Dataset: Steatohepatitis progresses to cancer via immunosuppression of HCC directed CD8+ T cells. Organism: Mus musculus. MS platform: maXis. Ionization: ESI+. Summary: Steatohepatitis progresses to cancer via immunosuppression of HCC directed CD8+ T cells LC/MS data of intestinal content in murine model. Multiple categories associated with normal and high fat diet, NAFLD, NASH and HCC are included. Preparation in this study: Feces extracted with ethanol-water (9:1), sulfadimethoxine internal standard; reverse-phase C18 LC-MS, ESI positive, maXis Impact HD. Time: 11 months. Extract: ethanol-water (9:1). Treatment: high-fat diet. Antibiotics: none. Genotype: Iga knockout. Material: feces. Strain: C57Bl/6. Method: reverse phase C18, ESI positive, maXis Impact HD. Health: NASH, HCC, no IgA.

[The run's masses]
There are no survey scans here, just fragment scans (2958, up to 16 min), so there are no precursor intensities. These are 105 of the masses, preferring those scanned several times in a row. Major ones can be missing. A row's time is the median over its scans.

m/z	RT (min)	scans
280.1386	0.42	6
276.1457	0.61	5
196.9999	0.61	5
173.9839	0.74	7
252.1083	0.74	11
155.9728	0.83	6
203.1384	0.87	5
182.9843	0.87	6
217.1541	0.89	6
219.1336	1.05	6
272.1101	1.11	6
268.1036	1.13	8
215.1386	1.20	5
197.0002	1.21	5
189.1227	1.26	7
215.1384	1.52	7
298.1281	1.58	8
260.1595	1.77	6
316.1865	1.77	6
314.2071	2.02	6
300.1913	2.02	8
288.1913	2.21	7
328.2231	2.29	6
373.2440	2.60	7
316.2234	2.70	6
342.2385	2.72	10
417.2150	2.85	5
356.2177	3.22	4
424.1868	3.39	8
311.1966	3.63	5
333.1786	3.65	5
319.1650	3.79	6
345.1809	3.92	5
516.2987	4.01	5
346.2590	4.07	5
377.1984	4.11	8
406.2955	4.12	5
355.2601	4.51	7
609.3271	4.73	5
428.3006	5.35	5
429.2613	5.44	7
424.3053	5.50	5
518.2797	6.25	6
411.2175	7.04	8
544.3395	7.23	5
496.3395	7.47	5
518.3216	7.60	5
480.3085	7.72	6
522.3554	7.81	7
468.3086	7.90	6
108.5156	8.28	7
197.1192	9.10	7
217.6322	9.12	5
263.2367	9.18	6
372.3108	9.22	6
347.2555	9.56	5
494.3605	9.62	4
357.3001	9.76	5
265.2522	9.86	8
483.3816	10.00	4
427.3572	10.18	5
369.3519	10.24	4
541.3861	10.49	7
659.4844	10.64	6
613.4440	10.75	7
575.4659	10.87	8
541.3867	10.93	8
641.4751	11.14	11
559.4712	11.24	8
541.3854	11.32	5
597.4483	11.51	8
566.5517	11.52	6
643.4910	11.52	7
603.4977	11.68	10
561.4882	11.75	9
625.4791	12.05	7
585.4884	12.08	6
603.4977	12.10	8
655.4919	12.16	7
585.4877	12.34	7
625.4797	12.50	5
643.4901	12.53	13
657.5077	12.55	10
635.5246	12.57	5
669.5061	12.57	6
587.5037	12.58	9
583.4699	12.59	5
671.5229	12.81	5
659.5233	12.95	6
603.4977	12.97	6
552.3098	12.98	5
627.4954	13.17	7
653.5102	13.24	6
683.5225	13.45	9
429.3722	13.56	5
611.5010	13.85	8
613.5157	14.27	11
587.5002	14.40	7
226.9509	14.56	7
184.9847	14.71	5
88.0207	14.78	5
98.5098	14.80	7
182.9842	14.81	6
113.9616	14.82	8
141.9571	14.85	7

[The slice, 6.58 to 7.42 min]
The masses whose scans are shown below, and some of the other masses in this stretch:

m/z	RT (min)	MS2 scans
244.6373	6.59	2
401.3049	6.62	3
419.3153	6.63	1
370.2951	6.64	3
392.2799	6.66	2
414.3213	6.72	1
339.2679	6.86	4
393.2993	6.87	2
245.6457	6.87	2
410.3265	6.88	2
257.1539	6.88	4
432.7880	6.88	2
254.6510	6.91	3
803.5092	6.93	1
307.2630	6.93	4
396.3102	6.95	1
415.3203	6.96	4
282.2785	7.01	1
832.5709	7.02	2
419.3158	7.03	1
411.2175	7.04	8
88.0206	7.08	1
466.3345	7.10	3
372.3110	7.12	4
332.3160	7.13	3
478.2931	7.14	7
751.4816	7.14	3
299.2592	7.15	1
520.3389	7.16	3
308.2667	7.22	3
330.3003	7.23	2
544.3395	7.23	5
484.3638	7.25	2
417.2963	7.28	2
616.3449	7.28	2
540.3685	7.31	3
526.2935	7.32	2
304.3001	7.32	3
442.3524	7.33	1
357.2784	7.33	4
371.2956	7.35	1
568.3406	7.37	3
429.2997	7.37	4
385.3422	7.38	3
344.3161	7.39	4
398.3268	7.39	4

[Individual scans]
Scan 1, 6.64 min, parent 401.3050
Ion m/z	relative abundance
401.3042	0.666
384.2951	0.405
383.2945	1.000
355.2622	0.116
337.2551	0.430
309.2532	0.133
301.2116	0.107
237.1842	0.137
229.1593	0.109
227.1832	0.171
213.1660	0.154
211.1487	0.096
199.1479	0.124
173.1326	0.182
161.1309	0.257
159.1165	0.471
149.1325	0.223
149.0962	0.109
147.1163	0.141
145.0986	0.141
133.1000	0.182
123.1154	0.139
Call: Composition C26H41O3+; not identified further.
Assigned peaks:
  m/z 401.3042 C26H41O3+ (precursor)
  m/z 383.2945 C26H39O2+ (H2O lost)
  m/z 355.2622 C24H35O2+ (C2H6O lost)
  m/z 237.1842 C15H25O2+
  m/z 199.1479 C15H19+
  m/z 173.1326 C13H17+
  m/z 161.1309 C12H17+
  m/z 159.1165 C12H15+
  m/z 149.1325 C11H17+
  m/z 149.0962 C10H13O+
  m/z 147.1163 C11H15+
  m/z 133.1000 C10H13+

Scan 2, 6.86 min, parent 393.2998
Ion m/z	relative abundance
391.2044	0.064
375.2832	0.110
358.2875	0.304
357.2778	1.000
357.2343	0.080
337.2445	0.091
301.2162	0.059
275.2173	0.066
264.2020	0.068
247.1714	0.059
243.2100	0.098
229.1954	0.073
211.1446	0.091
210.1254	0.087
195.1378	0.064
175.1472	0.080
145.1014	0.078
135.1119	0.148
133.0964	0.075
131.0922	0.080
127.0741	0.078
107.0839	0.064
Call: Composition C24H41O4+; not identified further.
Assigned peaks:
  m/z 357.2778 C24H37O2+ (2 H2O lost)
  m/z 243.2100 C18H27+
  m/z 229.1954 C17H25+
  m/z 195.1378 C12H19O2+
  m/z 175.1472 C13H19+
  m/z 145.1014 C11H13+
  m/z 127.0741 C7H11O2+
Ranked candidates for C24H40O4 [M+H]+:
  0.12 Hyodeoxycholic acid, CC(CCC(=O)O)C1CCC2C3CC(O)C4CC(O)CCC4(C)C3CCC12C
  0.05 Deoxycholic acid, CC(CCC(=O)O)C1CCC2C3CCC4CC(O)CCC4(C)C3CC(O)C12C
  0.03 ChenoDeoxyCholic acid, CC(CCC(=O)O)C1CCC2C3C(O)CC4CC(O)CCC4(C)C3CCC12C
  0.80 something else

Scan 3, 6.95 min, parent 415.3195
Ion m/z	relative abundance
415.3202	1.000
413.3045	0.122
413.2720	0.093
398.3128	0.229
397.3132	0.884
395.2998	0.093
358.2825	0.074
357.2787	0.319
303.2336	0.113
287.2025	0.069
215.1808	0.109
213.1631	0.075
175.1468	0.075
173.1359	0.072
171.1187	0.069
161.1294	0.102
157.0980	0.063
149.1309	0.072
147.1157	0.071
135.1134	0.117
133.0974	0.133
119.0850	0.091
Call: Composition C27H43O3+; not identified further. This scan alone may not settle the call.

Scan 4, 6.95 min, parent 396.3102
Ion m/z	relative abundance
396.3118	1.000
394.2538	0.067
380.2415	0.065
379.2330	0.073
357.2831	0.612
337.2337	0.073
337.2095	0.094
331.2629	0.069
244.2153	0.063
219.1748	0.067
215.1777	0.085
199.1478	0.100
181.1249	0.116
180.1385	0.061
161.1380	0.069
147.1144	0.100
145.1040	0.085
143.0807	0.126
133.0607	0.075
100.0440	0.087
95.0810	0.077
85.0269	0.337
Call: Ion formula probably C23H42NO4+.

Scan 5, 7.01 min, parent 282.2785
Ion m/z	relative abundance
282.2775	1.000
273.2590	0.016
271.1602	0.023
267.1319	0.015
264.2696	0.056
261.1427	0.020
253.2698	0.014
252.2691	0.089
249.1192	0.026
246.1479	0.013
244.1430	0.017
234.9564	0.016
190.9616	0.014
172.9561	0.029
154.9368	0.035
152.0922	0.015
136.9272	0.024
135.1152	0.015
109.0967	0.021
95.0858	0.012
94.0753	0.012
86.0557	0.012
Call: Ion formula probably C18H36NO+.

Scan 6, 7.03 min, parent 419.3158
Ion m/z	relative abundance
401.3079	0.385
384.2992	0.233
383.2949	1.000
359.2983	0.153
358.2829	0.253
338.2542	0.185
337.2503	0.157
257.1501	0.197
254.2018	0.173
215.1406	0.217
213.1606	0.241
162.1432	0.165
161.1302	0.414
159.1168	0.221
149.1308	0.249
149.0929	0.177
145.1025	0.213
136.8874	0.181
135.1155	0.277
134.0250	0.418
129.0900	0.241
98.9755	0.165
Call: Neutral losses: 2 H2O to 383.2949. Small ions: 159.1168 C12H15+, 135.1155 C10H15+. No confident formula. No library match.

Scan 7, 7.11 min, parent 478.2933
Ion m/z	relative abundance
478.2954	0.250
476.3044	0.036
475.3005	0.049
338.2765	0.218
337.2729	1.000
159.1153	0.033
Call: Fragments are those of a lysophosphatidylethanolamine. Mass fits LPE 18:2, C23H44NO7P, as [M+H]+. Double-bond position and branching are not determined.
Assigned peaks:
  m/z 478.2954 C23H45NO7P+ (precursor)
  m/z 337.2729 C21H37O3+

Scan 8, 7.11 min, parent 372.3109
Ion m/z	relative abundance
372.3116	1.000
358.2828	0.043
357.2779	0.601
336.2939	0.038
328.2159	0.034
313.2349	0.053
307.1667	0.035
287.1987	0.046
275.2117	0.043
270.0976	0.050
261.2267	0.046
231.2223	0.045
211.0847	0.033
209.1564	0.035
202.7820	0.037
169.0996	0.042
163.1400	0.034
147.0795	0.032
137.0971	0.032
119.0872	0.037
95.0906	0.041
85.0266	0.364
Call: Ion formula probably C21H42NO4+.

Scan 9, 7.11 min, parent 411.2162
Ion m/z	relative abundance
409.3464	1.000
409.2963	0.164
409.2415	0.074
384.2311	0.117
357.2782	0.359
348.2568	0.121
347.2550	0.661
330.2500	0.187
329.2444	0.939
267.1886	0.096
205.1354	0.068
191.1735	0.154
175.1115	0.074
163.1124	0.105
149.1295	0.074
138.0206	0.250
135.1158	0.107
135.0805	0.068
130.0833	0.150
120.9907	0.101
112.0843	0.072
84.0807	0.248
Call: Small ions: 135.1158 C10H15+, 135.0805 C9H11O+, 84.0807 C5H10N+. No confident formula. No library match.

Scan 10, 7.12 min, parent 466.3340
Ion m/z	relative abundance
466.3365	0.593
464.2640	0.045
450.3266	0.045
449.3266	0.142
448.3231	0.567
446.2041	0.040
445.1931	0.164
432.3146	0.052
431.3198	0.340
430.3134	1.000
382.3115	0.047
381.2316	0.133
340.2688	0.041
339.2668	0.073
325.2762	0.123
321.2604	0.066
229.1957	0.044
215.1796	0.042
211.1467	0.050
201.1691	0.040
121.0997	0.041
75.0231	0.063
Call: Neutral losses: H2O to 448.3231, 2 H2O to 430.3134. Candidate ion formulas, none certain: C27H48NO3S+ 0.86. The first would be C27H47NO3S as [M+H]+. Assuming C27H48NO3S+: fragment formulas: 448.3231 C27H46NO2S+, 430.3134 C27H44NOS+, 382.3115 C23H44NOS+, 339.2668 C24H35O+, 321.2604 C21H37S+, 215.1796 C16H23+, 211.1467 C16H19+. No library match. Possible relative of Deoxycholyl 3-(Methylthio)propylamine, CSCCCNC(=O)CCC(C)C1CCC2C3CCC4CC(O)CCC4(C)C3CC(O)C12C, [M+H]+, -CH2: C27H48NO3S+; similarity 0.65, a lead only.

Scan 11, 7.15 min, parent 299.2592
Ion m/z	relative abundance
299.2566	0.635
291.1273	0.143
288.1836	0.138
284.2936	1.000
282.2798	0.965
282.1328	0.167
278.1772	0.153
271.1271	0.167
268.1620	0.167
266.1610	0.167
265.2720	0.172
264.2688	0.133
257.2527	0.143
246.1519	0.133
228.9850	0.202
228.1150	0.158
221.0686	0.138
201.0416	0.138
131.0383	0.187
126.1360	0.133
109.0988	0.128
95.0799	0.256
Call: Ion formula probably C18H35O3+. This scan alone may not settle the call. Much of the strong signal is not assigned to this ion.

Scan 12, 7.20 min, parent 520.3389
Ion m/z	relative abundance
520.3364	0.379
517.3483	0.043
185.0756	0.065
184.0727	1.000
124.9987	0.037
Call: Tentatively the lipid LPC 18:2 (C26H50NO7P, [M+H]+). This scan alone may not settle the call.
Assigned peaks:
  m/z 520.3364 C26H51NO7P+ (precursor)
  m/z 184.0727 C5H15NO4P+

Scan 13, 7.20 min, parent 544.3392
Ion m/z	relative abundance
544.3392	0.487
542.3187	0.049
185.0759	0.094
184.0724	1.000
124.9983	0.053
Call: C28H51NO7P+; most likely C28H50NO7P as [M+H]+. No structure assigned. This scan alone may not settle the call.
Assigned peaks:
  m/z 544.3392 C28H51NO7P+ (precursor)
  m/z 184.0724 C5H15NO4P+

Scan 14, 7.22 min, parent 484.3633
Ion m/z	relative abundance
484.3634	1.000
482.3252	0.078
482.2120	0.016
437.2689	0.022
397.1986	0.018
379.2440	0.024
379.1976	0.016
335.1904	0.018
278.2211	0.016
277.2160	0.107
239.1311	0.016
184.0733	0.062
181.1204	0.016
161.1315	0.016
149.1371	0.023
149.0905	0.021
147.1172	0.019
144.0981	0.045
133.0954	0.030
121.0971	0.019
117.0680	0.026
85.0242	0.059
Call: Small ions: 161.1315 C12H17+, 147.1172 C11H15+. No confident formula. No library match.

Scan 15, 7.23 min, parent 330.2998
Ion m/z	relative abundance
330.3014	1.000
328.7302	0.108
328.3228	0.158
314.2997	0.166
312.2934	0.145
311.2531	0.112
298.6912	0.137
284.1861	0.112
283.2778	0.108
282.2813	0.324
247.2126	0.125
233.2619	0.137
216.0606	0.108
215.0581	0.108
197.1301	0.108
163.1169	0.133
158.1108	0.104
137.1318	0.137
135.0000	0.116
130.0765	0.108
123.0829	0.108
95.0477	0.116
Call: No confident formula. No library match.

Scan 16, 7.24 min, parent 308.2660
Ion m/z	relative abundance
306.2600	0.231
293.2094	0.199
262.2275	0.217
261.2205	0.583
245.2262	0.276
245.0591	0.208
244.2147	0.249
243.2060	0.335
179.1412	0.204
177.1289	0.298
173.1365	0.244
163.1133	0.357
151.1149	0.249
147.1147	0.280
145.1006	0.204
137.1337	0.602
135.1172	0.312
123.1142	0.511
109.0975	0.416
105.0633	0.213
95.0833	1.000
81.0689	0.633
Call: Ion formula probably C20H35O2+. The selected precursor is its M+1 isotope peak.

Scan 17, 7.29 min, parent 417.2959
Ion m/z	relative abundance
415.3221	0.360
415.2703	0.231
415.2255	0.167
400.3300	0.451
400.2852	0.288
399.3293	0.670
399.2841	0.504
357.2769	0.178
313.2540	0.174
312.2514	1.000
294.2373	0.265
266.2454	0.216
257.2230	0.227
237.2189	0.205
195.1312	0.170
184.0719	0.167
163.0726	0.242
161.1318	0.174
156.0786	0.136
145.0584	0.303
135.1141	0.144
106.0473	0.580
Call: Ion formula probably C21H41N2O6+. This scan alone may not settle the call.

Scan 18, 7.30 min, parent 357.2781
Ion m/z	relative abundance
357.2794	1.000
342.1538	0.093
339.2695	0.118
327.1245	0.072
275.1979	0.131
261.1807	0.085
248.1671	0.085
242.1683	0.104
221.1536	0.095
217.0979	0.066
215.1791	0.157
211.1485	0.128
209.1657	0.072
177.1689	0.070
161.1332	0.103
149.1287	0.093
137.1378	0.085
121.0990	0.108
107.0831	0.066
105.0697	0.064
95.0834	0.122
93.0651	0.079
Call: Ion formula probably C24H37O2+.

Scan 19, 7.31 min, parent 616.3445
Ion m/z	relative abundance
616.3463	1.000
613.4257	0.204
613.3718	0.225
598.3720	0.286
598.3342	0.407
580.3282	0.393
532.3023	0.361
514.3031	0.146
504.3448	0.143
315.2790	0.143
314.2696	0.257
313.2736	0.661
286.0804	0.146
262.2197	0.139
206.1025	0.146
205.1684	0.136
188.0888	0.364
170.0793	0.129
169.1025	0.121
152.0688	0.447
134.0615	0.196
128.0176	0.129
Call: Composition C27H55NO12P+; not identified further. This scan alone may not settle the call.

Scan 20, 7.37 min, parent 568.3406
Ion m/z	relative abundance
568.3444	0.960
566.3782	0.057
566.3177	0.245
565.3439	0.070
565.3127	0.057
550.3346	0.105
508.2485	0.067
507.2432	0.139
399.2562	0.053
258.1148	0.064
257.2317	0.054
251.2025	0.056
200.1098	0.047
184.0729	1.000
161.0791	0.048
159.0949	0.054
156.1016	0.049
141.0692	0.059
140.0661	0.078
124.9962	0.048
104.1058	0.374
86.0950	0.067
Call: LPC 22:6, C30H50NO7P, [M+H]+; lysophosphatidylcholine by its class-specific fragments.
Assigned peaks:
  m/z 568.3444 C30H51NO7P+ (precursor)
  m/z 184.0729 C5H15NO4P+
  m/z 156.1016 C8H14NO2+
  m/z 141.0692 C11H9+
  m/z 104.1058 C5H14NO+

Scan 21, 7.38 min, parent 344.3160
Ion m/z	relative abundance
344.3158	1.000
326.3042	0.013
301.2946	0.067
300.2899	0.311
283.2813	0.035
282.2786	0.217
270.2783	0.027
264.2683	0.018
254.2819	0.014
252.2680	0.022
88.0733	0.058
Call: C20H42NO3+; most likely C20H41NO3 as [M+H]+. No structure assigned.
Assigned peaks:
  m/z 344.3158 C20H42NO3+ (precursor)
  m/z 326.3042 C20H40NO2+ (H2O lost)
  m/z 300.2899 C18H38NO2+ (C2H4O lost)
  m/z 282.2786 C18H36NO+ (C2H6O2 lost)
  m/z 270.2783 C17H36NO+ (C3H6O2 lost)
  m/z 264.2683 C18H34N+
  m/z 254.2819 C17H36N+ (C3H6O3 lost)
  m/z 252.2680 C17H34N+ (C3H8O3 lost)
Ranked candidates for C20H41NO3 [M+H]+:
  0.10 4-(hydroxymethyl)-2-methyl-6-tetradecyl-1,3-oxazinan-5-ol, CCCCCCCCCCCCCCC1OC(C)NC(CO)C1O
  0.90 something else

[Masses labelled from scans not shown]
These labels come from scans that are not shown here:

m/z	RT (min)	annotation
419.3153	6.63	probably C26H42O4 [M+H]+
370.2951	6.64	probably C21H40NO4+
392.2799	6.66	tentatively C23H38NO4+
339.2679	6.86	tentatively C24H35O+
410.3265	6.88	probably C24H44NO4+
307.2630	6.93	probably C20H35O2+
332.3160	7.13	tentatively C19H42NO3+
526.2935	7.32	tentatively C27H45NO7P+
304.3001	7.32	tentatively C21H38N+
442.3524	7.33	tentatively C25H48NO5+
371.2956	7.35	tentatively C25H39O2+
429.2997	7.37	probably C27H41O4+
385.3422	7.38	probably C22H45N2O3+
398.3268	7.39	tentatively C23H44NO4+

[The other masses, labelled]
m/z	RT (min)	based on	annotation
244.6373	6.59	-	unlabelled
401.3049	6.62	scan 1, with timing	probably [M+H-H2O]+ of the molecule that gives 419.3153 (C26H42O4)
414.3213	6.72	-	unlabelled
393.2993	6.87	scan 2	C24H41O4+
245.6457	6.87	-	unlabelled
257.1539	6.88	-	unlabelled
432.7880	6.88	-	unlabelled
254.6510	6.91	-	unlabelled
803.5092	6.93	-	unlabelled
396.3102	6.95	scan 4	tentatively C23H42NO4+
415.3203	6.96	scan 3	probably C27H43O3+
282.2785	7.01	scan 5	tentatively C18H36NO+
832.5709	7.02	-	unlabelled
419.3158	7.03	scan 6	unlabelled
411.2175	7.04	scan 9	unlabelled
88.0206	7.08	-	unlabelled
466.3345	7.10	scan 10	unlabelled
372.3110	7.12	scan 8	tentatively C21H42NO4+
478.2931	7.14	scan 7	LPE 18:2, C23H44NO7P [M+H]+
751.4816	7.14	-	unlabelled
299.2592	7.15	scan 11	tentatively C18H35O3+ (the spectrum may be mixed)
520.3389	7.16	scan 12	tentatively LPC 18:2, C26H50NO7P [M+H]+
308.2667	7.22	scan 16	perhaps an isotope peak of C20H35O2+
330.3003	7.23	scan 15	unlabelled
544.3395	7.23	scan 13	probably C28H50NO7P [M+H]+
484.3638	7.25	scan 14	unlabelled
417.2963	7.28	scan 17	tentatively C21H41N2O6+
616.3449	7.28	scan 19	probably C27H55NO12P+
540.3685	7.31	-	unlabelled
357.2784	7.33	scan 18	tentatively C24H37O2+
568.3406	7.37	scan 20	LPC 22:6, C30H50NO7P [M+H]+
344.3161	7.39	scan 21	probably C20H41NO3 [M+H]+

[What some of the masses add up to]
- At 6.63 min, 2 masses probably come from one molecule, C26H42O4: 419.3153 [M+H]+ and 401.3049 [M+H-H2O]+.